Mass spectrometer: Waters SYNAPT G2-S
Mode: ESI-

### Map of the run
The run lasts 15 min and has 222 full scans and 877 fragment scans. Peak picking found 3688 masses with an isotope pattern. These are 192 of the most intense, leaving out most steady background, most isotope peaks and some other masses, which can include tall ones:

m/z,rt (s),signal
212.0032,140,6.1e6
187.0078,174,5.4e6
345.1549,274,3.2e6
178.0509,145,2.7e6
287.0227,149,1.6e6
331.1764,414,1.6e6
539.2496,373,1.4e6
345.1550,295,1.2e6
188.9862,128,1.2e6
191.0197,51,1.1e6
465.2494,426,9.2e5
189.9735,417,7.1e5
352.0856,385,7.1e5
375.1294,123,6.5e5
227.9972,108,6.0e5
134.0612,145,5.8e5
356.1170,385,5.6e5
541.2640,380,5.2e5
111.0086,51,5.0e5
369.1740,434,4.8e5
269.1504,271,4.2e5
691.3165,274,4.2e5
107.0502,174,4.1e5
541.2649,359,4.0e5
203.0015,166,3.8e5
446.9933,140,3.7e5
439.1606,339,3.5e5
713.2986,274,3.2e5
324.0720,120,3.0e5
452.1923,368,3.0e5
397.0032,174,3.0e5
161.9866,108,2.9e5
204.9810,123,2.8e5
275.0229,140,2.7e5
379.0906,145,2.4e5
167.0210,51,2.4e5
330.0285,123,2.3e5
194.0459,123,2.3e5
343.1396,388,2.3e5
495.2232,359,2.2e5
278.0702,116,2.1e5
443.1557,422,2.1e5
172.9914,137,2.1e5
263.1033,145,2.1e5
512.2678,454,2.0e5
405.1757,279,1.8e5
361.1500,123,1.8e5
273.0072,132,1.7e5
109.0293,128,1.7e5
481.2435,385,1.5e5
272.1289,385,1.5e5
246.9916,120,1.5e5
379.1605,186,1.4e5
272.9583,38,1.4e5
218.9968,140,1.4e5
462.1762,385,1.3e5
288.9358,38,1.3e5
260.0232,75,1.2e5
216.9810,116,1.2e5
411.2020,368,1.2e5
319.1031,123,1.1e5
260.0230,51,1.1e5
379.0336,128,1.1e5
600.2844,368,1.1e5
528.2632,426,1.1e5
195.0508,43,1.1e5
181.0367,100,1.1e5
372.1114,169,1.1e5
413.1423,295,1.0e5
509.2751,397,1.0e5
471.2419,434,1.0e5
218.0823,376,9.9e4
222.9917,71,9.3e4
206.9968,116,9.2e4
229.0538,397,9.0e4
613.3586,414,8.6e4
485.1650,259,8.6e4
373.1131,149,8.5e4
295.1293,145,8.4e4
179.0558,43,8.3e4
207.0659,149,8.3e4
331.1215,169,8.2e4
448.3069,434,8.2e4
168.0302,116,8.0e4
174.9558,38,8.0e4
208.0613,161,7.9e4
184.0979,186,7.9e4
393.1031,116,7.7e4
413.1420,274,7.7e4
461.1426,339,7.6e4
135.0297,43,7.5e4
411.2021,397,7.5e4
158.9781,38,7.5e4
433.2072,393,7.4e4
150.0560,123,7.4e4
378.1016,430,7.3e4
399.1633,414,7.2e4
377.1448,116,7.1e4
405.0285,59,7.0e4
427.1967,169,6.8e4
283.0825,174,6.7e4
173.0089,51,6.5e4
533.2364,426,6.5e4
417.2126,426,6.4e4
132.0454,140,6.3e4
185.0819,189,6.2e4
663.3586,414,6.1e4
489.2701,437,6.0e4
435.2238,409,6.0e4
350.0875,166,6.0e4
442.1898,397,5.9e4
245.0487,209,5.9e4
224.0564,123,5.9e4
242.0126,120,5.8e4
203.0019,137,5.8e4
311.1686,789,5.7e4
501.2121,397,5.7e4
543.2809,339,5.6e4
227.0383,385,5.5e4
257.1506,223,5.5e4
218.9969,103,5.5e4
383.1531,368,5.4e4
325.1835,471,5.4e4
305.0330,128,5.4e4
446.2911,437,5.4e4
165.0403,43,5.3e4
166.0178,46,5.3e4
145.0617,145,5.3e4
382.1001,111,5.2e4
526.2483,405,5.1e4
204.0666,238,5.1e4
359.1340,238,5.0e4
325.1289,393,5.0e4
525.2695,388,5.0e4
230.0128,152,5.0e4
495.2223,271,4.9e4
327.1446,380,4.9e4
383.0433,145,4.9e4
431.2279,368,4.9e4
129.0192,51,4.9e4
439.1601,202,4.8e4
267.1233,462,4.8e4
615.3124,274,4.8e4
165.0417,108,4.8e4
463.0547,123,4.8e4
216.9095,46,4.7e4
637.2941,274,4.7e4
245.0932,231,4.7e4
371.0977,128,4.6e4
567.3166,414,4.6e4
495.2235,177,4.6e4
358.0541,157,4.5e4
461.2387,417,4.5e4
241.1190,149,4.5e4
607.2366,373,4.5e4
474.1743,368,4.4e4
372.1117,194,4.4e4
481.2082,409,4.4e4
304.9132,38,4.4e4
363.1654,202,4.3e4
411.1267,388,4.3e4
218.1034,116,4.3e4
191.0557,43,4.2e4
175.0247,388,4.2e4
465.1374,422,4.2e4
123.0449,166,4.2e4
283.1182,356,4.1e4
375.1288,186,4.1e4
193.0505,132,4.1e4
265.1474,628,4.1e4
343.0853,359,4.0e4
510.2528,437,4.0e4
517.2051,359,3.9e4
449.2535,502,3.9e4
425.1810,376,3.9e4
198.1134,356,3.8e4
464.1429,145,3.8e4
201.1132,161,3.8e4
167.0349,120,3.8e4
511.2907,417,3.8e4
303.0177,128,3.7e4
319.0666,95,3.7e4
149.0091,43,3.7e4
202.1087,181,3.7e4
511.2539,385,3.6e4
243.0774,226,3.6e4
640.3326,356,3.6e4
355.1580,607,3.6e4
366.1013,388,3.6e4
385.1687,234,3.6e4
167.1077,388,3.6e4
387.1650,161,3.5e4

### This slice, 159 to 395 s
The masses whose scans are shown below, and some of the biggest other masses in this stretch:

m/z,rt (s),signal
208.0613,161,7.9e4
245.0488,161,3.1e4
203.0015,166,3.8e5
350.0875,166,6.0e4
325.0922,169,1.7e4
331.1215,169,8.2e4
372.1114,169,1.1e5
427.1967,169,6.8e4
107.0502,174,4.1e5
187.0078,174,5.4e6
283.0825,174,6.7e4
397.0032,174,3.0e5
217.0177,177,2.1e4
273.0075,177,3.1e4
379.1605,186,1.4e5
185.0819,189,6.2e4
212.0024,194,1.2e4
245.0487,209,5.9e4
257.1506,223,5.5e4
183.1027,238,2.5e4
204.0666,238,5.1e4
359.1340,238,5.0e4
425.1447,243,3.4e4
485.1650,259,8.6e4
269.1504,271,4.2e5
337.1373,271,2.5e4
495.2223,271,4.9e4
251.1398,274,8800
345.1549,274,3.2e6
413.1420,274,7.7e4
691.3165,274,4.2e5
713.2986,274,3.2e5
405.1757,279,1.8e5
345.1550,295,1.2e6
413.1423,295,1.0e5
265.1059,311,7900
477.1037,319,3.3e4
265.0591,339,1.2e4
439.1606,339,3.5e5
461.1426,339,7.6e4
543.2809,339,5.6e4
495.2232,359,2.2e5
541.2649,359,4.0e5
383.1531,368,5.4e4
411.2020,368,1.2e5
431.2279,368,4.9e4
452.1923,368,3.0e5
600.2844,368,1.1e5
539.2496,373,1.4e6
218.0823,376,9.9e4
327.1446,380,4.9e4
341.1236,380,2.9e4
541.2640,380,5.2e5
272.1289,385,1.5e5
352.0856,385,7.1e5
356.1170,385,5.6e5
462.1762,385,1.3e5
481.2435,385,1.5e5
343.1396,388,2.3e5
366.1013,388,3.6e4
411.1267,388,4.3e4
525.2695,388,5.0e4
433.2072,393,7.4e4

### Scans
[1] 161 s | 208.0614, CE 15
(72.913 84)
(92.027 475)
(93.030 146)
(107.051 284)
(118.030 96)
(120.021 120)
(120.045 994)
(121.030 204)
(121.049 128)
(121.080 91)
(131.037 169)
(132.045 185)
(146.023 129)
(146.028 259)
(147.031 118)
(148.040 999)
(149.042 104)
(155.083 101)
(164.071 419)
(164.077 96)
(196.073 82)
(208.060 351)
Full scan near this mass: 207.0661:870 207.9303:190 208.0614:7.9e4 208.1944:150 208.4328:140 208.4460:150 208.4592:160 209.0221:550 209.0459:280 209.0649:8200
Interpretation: Ion formula C10H10NO4-; adduct and structure open. Confidence 1.00. Class: Carboxylic acids and derivatives.
Peaks:
107.051 C7H7O-
118.030 C7H4NO- loss of C3H6O3
120.045 C7H6NO- loss of C3H4O3
121.030 C7H5O2- loss of C3H5NO2
132.045 C8H6NO- loss of C2H4O3
148.040 C8H6NO2- loss of C2H4O2
164.071 C9H10NO2- loss of CO2
208.060 C10H10NO4- (precursor)

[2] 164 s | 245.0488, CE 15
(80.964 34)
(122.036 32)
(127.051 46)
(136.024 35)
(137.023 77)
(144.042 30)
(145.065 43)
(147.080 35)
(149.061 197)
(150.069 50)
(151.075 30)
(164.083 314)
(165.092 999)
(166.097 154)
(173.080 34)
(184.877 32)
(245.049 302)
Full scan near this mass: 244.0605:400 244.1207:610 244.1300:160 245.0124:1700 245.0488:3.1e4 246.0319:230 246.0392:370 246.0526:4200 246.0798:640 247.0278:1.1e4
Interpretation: Likely formula C10H14O5S ([M-H]-, ion C10H13O5S-). Confidence 0.94.
Peaks:
137.023 C7H5O3-
149.061 C9H9O2- loss of CH4O3S
165.092 C10H13O2- loss of SO3
245.049 C10H13O5S- (precursor)

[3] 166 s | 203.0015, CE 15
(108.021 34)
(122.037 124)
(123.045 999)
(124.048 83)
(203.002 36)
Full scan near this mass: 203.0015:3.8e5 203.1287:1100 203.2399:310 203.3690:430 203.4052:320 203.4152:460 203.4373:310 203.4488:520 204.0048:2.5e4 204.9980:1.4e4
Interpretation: Likely formula C7H8O5S ([M-H]-, ion C7H7O5S-). Confidence 0.98.
Structure candidates for C7H8O5S [M-H]-, most likely first:
2-Methoxyphenol sulfate, COc1ccccc1OS(=O)(=O)O: 0.26
3-Methoxyphenol sulfate, COc1cccc(OS(=O)(=O)O)c1: 0.07
none of these: 0.67
Peaks:
123.045 C7H7O2- loss of SO3
203.002 C7H7O5S- (precursor)

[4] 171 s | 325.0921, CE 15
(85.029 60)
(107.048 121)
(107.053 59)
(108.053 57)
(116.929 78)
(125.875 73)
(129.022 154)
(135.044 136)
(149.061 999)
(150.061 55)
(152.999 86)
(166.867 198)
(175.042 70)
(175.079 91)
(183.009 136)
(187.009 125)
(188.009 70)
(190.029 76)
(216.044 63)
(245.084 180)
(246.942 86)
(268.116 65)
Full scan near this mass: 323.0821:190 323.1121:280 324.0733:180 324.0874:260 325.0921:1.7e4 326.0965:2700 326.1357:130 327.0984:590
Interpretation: Likely formula C15H18O8 ([M-H]-, ion C15H17O8-). Confidence 0.77.
Peaks:
85.029 C4H5O2-
135.044 C8H7O2-
149.061 C9H9O2-
245.084 C14H13O4- loss of CH4O4

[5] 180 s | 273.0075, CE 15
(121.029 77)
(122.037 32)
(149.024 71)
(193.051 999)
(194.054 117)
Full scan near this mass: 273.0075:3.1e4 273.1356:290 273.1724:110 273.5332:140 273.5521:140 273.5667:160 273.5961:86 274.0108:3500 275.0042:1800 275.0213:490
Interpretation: Likely formula C10H10O7S ([M-H]-, ion C10H9O7S-). Confidence 0.99.
Peaks:
121.029 C7H5O2-
149.024 C8H5O3-
193.051 C10H9O4- loss of SO3

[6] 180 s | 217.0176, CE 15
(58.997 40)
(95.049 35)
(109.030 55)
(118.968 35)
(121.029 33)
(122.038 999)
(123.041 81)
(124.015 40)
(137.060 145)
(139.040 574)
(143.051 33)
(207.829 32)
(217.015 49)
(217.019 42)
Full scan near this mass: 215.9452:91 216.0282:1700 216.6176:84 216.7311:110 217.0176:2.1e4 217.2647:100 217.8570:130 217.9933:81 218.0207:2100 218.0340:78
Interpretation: Likely formula C8H10O5S ([M-H]-, ion C8H9O5S-). Confidence 0.97. Class: Organic sulfuric acids and derivatives.
Structure candidates for C8H10O5S [M-H]-, most likely first:
2-methoxy-4-methylphenol sulfate, COc1cc(C)ccc1OS(=O)(=O)O: 0.36
none of these: 0.64
Peaks:
109.030 C6H5O2-
137.060 C8H9O2- loss of SO3
139.040 C7H7O3- loss of CH2O2S
217.019 C8H9O5S- (precursor)

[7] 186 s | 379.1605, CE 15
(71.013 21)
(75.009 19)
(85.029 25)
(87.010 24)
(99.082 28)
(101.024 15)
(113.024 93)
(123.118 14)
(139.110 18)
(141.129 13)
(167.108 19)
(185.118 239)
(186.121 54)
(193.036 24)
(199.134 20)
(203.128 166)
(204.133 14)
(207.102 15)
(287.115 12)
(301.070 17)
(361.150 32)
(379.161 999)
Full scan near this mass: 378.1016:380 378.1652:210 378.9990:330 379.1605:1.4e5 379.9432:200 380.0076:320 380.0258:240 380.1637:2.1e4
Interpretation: Likely formula C16H28O10 ([M-H]-, ion C16H27O10-). Confidence 0.93.
Peaks:
71.013 C3H3O2-
75.009 C2H3O3-
85.029 C4H5O2-
87.010 C3H3O3-
99.082 C6H11O-
101.024 C4H5O3-
113.024 C5H5O3-
123.118 C9H15-
141.129 C9H17O-
167.108 C10H15O2-
185.118 C10H17O3-
193.036 C6H9O7-
199.134 C11H19O3-
203.128 C10H19O4-
207.102 C12H15O3-
287.115 C13H19O7- loss of C3H8O3
361.150 C16H25O9- loss of H2O
379.161 C16H27O10- (precursor)

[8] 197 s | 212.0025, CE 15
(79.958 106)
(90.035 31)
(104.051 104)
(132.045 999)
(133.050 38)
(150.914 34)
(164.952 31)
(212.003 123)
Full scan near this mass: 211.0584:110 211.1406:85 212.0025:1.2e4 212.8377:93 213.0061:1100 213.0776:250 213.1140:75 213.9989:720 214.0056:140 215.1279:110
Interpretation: Ion formula C8H6NO4S-; adduct and structure open. Confidence 1.00.
Peaks:
104.051 C7H6N-
132.045 C8H6NO- loss of SO3
212.003 C8H6NO4S- (precursor)

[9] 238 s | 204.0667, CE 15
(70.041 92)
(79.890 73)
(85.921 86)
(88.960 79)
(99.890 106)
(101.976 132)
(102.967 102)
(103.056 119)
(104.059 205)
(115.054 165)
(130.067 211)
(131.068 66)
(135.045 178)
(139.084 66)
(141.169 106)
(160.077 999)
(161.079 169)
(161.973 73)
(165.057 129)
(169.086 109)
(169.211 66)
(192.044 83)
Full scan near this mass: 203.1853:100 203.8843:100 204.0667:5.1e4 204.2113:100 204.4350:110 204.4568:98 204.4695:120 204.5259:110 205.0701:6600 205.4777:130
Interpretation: Ion formula C11H10NO3-; adduct and structure open. Confidence 0.91.
Peaks:
103.056 C8H7-
115.054 C9H7- loss of C2H3NO3
130.067 C9H8N- loss of C2H2O3
135.045 C8H7O2- loss of C3H3NO
160.077 C10H10NO- loss of CO2
165.057 C9H9O3- loss of C2HN

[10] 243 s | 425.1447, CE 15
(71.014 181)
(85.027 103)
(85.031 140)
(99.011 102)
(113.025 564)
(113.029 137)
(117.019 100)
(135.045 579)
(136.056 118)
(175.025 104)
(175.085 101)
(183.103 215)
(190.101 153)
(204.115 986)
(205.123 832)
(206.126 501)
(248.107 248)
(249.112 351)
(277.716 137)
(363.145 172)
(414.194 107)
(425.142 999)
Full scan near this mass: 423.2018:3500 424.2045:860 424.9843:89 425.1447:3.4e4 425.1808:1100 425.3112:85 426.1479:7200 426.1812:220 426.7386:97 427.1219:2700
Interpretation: Likely formula C20H26O10 ([M-H]-, ion C20H25O10-). Confidence 0.92. Class: Organooxygen compounds.
Structure candidates for C20H26O10 [M-H]-, most likely first:
delta-CEHC glucuronide, Cc1cc(OC2OC(C(=O)O)C(O)C(O)C2O)cc2c1OC(C)(CCC(=O)O)CC2: 0.43
CC(=CCC(=O)O)CCc1cc(O)c(C)cc1OC1OC(C(=O)O)C(O)C(O)C1O (in silico): 0.04
none of these: 0.53
Peaks:
71.014 C3H3O2-
85.031 C4H5O2-
113.025 C5H5O3-
117.019 C4H5O4-
135.045 C8H7O2-
175.025 C6H7O6-
183.103 C10H15O3-
205.123 C13H17O2-
249.112 C14H17O4-
363.145 C19H23O7- loss of CH2O3
425.142 C20H25O10- (precursor)

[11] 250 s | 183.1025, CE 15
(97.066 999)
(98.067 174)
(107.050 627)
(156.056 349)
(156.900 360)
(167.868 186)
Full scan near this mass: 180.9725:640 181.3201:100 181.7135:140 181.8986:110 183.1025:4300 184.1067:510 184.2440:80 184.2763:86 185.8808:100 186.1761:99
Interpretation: Elutes with scan 10, which has this ion among its fragments, so it may be a piece broken off in the ion source. Going by this scan only: Ion formula C10H15O3-; adduct and structure open. Confidence 0.94.
Structure candidates for C10H16O3 [M-H]-, most likely first:
7-hydroxy-4-isopropenyl-7-methyloxepan-2-one, C=C(C)C1CCC(C)(O)OC(=O)C1: 0.10
none of these: 0.90
Peaks:
97.066 C6H9O- loss of C4H6O2
107.050 C7H7O- loss of C3H8O2

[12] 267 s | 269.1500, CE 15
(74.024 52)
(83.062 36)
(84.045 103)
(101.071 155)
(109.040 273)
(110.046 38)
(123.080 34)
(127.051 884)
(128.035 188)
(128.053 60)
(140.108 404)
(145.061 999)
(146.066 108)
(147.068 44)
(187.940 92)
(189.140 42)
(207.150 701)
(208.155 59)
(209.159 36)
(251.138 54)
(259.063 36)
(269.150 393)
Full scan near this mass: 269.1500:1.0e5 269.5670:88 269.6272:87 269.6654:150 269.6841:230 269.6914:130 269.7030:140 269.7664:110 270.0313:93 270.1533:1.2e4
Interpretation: Ion formula C13H21N2O4-; adduct and structure open. Confidence 1.00. Class: Carboxylic acids and derivatives.
Peaks:
74.024 C2H4NO2-
84.045 C4H6NO-
101.071 C4H9N2O-
109.040 C5H5N2O-
127.051 C5H7N2O2-
128.035 C5H6NO3-
140.108 C8H14NO-
145.061 C5H9N2O3-
189.140 C12H17N2- loss of CH4O4
207.150 C12H19N2O- loss of CH2O3
251.138 C13H19N2O3- loss of H2O
269.150 C13H21N2O4- (precursor)

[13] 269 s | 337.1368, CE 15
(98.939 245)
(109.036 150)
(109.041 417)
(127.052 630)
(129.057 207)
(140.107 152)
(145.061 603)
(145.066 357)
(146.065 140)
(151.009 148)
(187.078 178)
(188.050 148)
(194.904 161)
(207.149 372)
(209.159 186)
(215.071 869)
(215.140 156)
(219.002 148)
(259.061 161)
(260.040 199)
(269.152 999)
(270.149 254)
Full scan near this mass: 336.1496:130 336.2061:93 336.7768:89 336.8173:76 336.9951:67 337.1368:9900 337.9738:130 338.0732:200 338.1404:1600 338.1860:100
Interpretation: Appears at about the same time as scan 12, and the two masses fit one molecule, C13H22N2O4, as [M-H]- there and [M-H+HCOONa]- here. So this ion is probably C14H22N2NaO6-.
Peaks:
109.041 C5H5N2O-
140.107 C8H14NO-
145.061 C5H9N2O3-
145.066 C10H9O-
187.078 C12H11O2-
207.149 C10H20N2NaO-
215.071 C13H11O3-
269.152 C13H21N2O4- loss of CHNaO2

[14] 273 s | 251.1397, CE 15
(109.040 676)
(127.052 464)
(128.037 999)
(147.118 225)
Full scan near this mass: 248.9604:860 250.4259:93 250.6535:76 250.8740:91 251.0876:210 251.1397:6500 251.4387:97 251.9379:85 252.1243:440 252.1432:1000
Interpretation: Elutes with scan 12, and the two masses fit one molecule, C13H22N2O4, as [M-H]- there and [M-H-H2O]- here. The ion is then C13H19N2O3-.
Peaks:
109.040 C5H5N2O-
127.052 C5H7N2O2-
147.118 C11H15-

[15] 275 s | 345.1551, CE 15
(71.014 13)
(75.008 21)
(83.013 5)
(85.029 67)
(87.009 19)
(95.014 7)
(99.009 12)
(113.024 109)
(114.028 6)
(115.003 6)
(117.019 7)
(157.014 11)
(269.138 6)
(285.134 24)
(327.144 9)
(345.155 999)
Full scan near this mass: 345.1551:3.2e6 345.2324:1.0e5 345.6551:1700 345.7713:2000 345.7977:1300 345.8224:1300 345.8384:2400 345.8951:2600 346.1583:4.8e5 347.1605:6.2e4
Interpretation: Ion formula C16H25O8-; adduct and structure open. Confidence 1.00.
Peaks:
71.014 C3H3O2-
75.008 C2H3O3-
83.013 C4H3O2-
85.029 C4H5O2-
87.009 C3H3O3-
95.014 C5H3O2-
99.009 C4H3O3-
113.024 C5H5O3-
115.003 C4H3O4-
117.019 C4H5O4-
157.014 C6H5O5-
269.138 C14H21O5- loss of C2H4O3
285.134 C14H21O6- loss of C2H4O2
327.144 C16H23O7- loss of H2O
345.155 C16H25O8- (precursor)

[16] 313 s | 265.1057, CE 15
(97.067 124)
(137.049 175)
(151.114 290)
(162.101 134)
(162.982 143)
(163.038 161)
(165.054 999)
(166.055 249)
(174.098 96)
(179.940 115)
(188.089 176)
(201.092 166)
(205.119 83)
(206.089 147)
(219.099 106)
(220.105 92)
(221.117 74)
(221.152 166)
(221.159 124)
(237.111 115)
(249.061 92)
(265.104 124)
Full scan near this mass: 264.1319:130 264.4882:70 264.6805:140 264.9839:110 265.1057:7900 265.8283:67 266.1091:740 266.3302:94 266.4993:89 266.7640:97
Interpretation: Ion formula C12H18NaO5-; adduct and structure open. Another ion of the same compound would help confirm this. Confidence 0.94.
Peaks:
97.067 C6H9O-
151.114 C10H15O-
163.038 C7H8NaO3-
165.054 C7H10NaO3-
219.099 C11H16NaO3- loss of CH2O2
221.117 C11H18NaO3- loss of CO2
237.111 C11H18NaO4- loss of CO
265.104 C12H18NaO5- (precursor)

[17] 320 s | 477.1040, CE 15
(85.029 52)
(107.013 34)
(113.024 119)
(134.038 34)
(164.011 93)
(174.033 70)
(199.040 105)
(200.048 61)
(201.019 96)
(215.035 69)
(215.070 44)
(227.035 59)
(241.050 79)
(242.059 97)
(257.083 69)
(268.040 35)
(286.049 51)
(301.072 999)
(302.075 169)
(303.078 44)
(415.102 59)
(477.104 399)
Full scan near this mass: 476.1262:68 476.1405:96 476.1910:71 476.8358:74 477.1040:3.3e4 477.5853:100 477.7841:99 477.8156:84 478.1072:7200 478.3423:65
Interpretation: Likely formula C22H22O12 ([M-H]-, ion C22H21O12-). Confidence 0.92. Class: Flavonoids.
Structure candidates for C22H22O12 [M-H]-, most likely first:
Hesperetin 7-O-glucuronide, COc1ccc(C2CC(=O)c3c(O)cc(OC4OC(C(=O)O)C(O)C(O)C4O)cc3O2)cc1O: 0.10
none of these: 0.90
Peaks:
85.029 C4H5O2-
113.024 C5H5O3-
199.040 C12H7O3-
215.035 C12H7O4-
215.070 C13H11O3-
227.035 C13H7O4-
241.050 C14H9O4-
257.083 C15H13O4-
301.072 C16H13O6-
415.102 C21H19O9- loss of CH2O3
477.104 C22H21O12- (precursor)

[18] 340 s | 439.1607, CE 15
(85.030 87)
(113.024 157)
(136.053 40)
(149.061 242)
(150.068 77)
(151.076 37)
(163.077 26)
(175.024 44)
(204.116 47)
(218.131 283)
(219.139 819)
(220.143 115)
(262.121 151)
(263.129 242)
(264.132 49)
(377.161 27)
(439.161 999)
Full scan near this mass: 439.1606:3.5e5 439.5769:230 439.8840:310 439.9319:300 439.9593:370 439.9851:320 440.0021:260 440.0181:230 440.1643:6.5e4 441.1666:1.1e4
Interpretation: Likely formula C21H28O10 ([M-H]-, ion C21H27O10-). Confidence 0.97.
Structure candidates for C21H28O10 [M-H]-, most likely first:
gamma-CEHC glucuronide, Cc1c(OC2OC(C(=O)O)C(O)C(O)C2O)cc2c(c1C)OC(C)(CCC(=O)O)CC2: 0.44
none of these: 0.56
Peaks:
85.030 C4H5O2-
113.024 C5H5O3-
149.061 C9H9O2-
151.076 C9H11O2-
175.024 C6H7O6-
219.139 C14H19O2-
263.129 C15H19O4-
439.161 C21H27O10- (precursor)

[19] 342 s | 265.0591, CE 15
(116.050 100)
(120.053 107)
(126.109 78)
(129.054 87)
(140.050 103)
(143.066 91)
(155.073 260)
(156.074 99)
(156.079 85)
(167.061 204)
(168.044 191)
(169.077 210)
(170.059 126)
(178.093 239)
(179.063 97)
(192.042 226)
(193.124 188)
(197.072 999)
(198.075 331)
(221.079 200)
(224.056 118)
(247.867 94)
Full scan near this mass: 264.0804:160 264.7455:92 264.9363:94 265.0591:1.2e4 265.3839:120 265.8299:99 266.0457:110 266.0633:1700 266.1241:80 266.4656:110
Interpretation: Likely formula C13H12N2O3 ([M+Na-2H]-, ion C13H10N2NaO3-). Another ion of the same compound would help confirm this. Confidence 0.90.
Peaks:
116.050 C8H6N-
140.050 C10H6N-
167.061 C11H7N2- loss of C2H3NaO3
169.077 C11H9N2- loss of C2HNaO3
179.063 C12H7N2- loss of CH3NaO3
192.042 C11H7NNaO- loss of C2H3NO2
197.072 C12H9N2O- loss of CHNaO2

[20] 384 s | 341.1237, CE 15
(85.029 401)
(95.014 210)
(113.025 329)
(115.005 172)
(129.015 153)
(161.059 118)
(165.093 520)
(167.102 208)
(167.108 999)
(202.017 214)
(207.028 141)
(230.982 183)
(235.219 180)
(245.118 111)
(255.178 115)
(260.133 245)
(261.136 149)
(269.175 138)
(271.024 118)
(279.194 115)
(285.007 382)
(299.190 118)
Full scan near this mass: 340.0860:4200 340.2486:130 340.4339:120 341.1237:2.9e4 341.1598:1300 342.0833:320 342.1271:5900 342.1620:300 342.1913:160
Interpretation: Ion formula C16H21O8-; adduct and structure open. Confidence 0.91.
Peaks:
85.029 C4H5O2-
95.014 C5H3O2-
113.025 C5H5O3-
115.005 C4H3O4-
165.093 C10H13O2-
167.108 C10H15O2-
207.028 C10H7O5-
245.118 C15H17O3- loss of CH4O5

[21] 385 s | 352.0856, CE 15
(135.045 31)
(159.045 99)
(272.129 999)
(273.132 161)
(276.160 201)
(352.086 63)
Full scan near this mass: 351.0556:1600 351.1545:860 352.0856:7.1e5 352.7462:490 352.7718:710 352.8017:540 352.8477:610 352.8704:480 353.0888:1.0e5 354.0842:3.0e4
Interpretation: Likely formula C16H19NO6S ([M-H]-, ion C16H18NO6S-). Confidence 0.95.
Peaks:
159.045 C10H7O2-
272.129 C16H18NO3- loss of SO3
352.086 C16H18NO6S- (precursor)

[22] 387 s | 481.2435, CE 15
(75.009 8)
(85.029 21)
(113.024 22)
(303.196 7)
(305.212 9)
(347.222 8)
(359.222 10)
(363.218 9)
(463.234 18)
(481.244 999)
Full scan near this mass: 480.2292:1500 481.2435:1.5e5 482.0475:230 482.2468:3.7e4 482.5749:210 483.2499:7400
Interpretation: Likely formula C25H38O9 ([M-H]-, ion C25H37O9-). Confidence 0.97.
Structure candidates for C25H38O9 [M-H]-, most likely first:
11-beta-hydroxyandrosterone-3-glucuronide, CC12CC(O)C3C(CCC4CC(OC5OC(C(=O)O)C(O)C(O)C5O)CCC43C)C1CCC2=O: 0.07
CC12CCC3C(CCC4CC(OC5OC(C(=O)O)C(O)C(O)C5O)CC(O)C43C)C1CCC2=O: 0.04
none of these: 0.89
Peaks:
75.009 C2H3O3-
85.029 C4H5O2-
113.024 C5H5O3-
303.196 C19H27O3-
305.212 C19H29O3-
347.222 C21H31O4-
359.222 C22H31O4-
363.218 C21H31O5-
463.234 C25H35O8- loss of H2O
481.244 C25H37O9- (precursor)

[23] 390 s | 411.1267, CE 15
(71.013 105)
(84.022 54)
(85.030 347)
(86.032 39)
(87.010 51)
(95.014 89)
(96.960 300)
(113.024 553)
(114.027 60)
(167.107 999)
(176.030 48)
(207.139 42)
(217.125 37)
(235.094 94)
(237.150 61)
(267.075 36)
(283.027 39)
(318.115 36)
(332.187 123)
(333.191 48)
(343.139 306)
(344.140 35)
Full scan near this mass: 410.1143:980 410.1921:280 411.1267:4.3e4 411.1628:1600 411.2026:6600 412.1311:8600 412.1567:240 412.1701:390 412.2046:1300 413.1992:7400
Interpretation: Likely formula C16H24O8 ([M-H+HCOONa]-, ion C17H24NaO10-). Another ion of the same compound would help confirm this. Confidence 0.93.
Peaks:
71.013 C3H3O2-
85.030 C4H5O2-
95.014 C5H3O2-
113.024 C5H5O3-
167.107 C10H15O2-
207.139 C13H19O2-
235.094 C11H16NaO4-
237.150 C14H21O3-

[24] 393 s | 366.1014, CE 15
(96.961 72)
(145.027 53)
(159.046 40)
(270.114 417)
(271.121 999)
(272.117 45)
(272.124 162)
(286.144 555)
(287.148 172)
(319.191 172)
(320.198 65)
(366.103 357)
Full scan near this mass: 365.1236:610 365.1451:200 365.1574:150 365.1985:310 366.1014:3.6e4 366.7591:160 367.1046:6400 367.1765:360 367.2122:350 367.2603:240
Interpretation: Likely formula C17H21NO6S ([M-H]-, ion C17H20NO6S-). Confidence 0.96.
Structure candidates for C17H21NO6S [M-H]-, most likely first:
COc1cc(C=CC=CC(=O)N2CCCCC2)ccc1OS(=O)(=O)O (in silico): 0.12
COc1ccc(C=CC=CC(=O)N2CCCCC2)cc1OS(=O)(=O)O (in silico): 0.03
none of these: 0.85
Peaks:
96.961 HO4S-
270.114 C16H16NO3- loss of CH4O3S
286.144 C17H20NO3- loss of SO3
366.103 C17H20NO6S- (precursor)

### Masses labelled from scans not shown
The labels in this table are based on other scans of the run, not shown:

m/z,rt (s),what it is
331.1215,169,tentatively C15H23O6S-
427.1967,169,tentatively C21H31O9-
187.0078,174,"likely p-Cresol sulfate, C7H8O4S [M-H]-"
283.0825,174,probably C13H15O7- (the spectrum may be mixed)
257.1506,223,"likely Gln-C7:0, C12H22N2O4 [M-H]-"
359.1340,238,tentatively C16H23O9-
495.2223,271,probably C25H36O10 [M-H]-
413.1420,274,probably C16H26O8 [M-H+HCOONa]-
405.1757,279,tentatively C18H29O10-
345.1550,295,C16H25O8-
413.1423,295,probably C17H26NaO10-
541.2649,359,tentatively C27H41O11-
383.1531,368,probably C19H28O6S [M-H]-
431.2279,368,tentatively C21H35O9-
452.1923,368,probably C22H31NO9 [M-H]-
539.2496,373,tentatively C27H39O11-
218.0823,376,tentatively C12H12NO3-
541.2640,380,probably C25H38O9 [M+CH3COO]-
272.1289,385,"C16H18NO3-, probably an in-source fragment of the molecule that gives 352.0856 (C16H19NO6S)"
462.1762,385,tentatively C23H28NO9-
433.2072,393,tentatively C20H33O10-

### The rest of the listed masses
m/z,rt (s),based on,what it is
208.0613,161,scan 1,C10H10NO4-
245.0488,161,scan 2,probably C10H14O5S [M-H]-
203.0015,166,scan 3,probably C7H8O5S [M-H]-
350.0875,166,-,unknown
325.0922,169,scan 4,probably C15H18O8 [M-H]-
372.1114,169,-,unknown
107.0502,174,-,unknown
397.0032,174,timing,probably [2M+Na-2H]- of the molecule that gives 187.0078 (likely p-Cresol sulfate)
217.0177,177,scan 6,probably C8H10O5S [M-H]-
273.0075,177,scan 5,probably C10H10O7S [M-H]-
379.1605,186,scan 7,probably C16H28O10 [M-H]-
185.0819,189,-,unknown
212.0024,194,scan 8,C8H6NO4S-
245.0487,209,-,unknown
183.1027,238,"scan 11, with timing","C10H15O3-, probably an in-source fragment of the molecule that gives 425.1447 (C20H26O10)"
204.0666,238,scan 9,C11H10NO3-
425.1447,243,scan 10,probably C20H26O10 [M-H]-
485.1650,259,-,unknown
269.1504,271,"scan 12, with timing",probably [M-H]- of the molecule that gives 337.1373 (C13H22N2O4)
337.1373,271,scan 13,probably C13H22N2O4 [M-H+HCOONa]-
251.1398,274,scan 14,probably C13H19N2O3-
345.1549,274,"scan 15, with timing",probably [M-H]- of the molecule that gives 413.1420 (C16H26O8)
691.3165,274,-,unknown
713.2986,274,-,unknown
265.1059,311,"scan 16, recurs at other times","probably C12H18NaO5- (perhaps background, or a peak's tail)"
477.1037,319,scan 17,probably C22H22O12 [M-H]-
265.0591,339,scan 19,probably C13H12N2O3 [M+Na-2H]-
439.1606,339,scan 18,probably C21H28O10 [M-H]-
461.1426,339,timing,probably [M+Na-2H]- of the molecule that gives 439.1606 (C21H28O10)
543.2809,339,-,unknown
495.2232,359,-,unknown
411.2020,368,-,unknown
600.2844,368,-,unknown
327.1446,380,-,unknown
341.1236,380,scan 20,C16H21O8-
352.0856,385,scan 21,probably C16H19NO6S [M-H]-
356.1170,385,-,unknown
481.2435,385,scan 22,probably C25H38O9 [M-H]-
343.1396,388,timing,probably [M-H]- of the molecule that gives 411.1267 (C16H24O8)
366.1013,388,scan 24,probably C17H21NO6S [M-H]-
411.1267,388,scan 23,probably C16H24O8 [M-H+HCOONa]-
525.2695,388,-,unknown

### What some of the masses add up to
- At 174 s, 2 masses probably come from one molecule, likely p-Cresol sulfate (C7H8O4S): 187.0078 [M-H]- and 397.0032 [2M+Na-2H]-.
- At 243 s, 2 masses probably come from one molecule, C20H26O10: 425.1447 [M-H]- and 183.1027 fragment.
- At 271 s, 2 masses probably come from one molecule, C13H22N2O4: 337.1373 [M-H+HCOONa]- and 269.1504 [M-H]-.
- At 274 s, 2 masses probably come from one molecule, C16H26O8: 413.1420 [M-H+HCOONa]- and 345.1549 [M-H]-.
- At 339 s, 2 masses probably come from one molecule, C21H28O10: 439.1606 [M-H]- and 461.1426 [M+Na-2H]-.
- At 385 s, 2 masses probably come from one molecule, C16H19NO6S: 352.0856 [M-H]- and 272.1289 fragment.
- At 388 s, 2 masses probably come from one molecule, C16H24O8: 411.1267 [M-H+HCOONa]- and 343.1396 [M-H]-.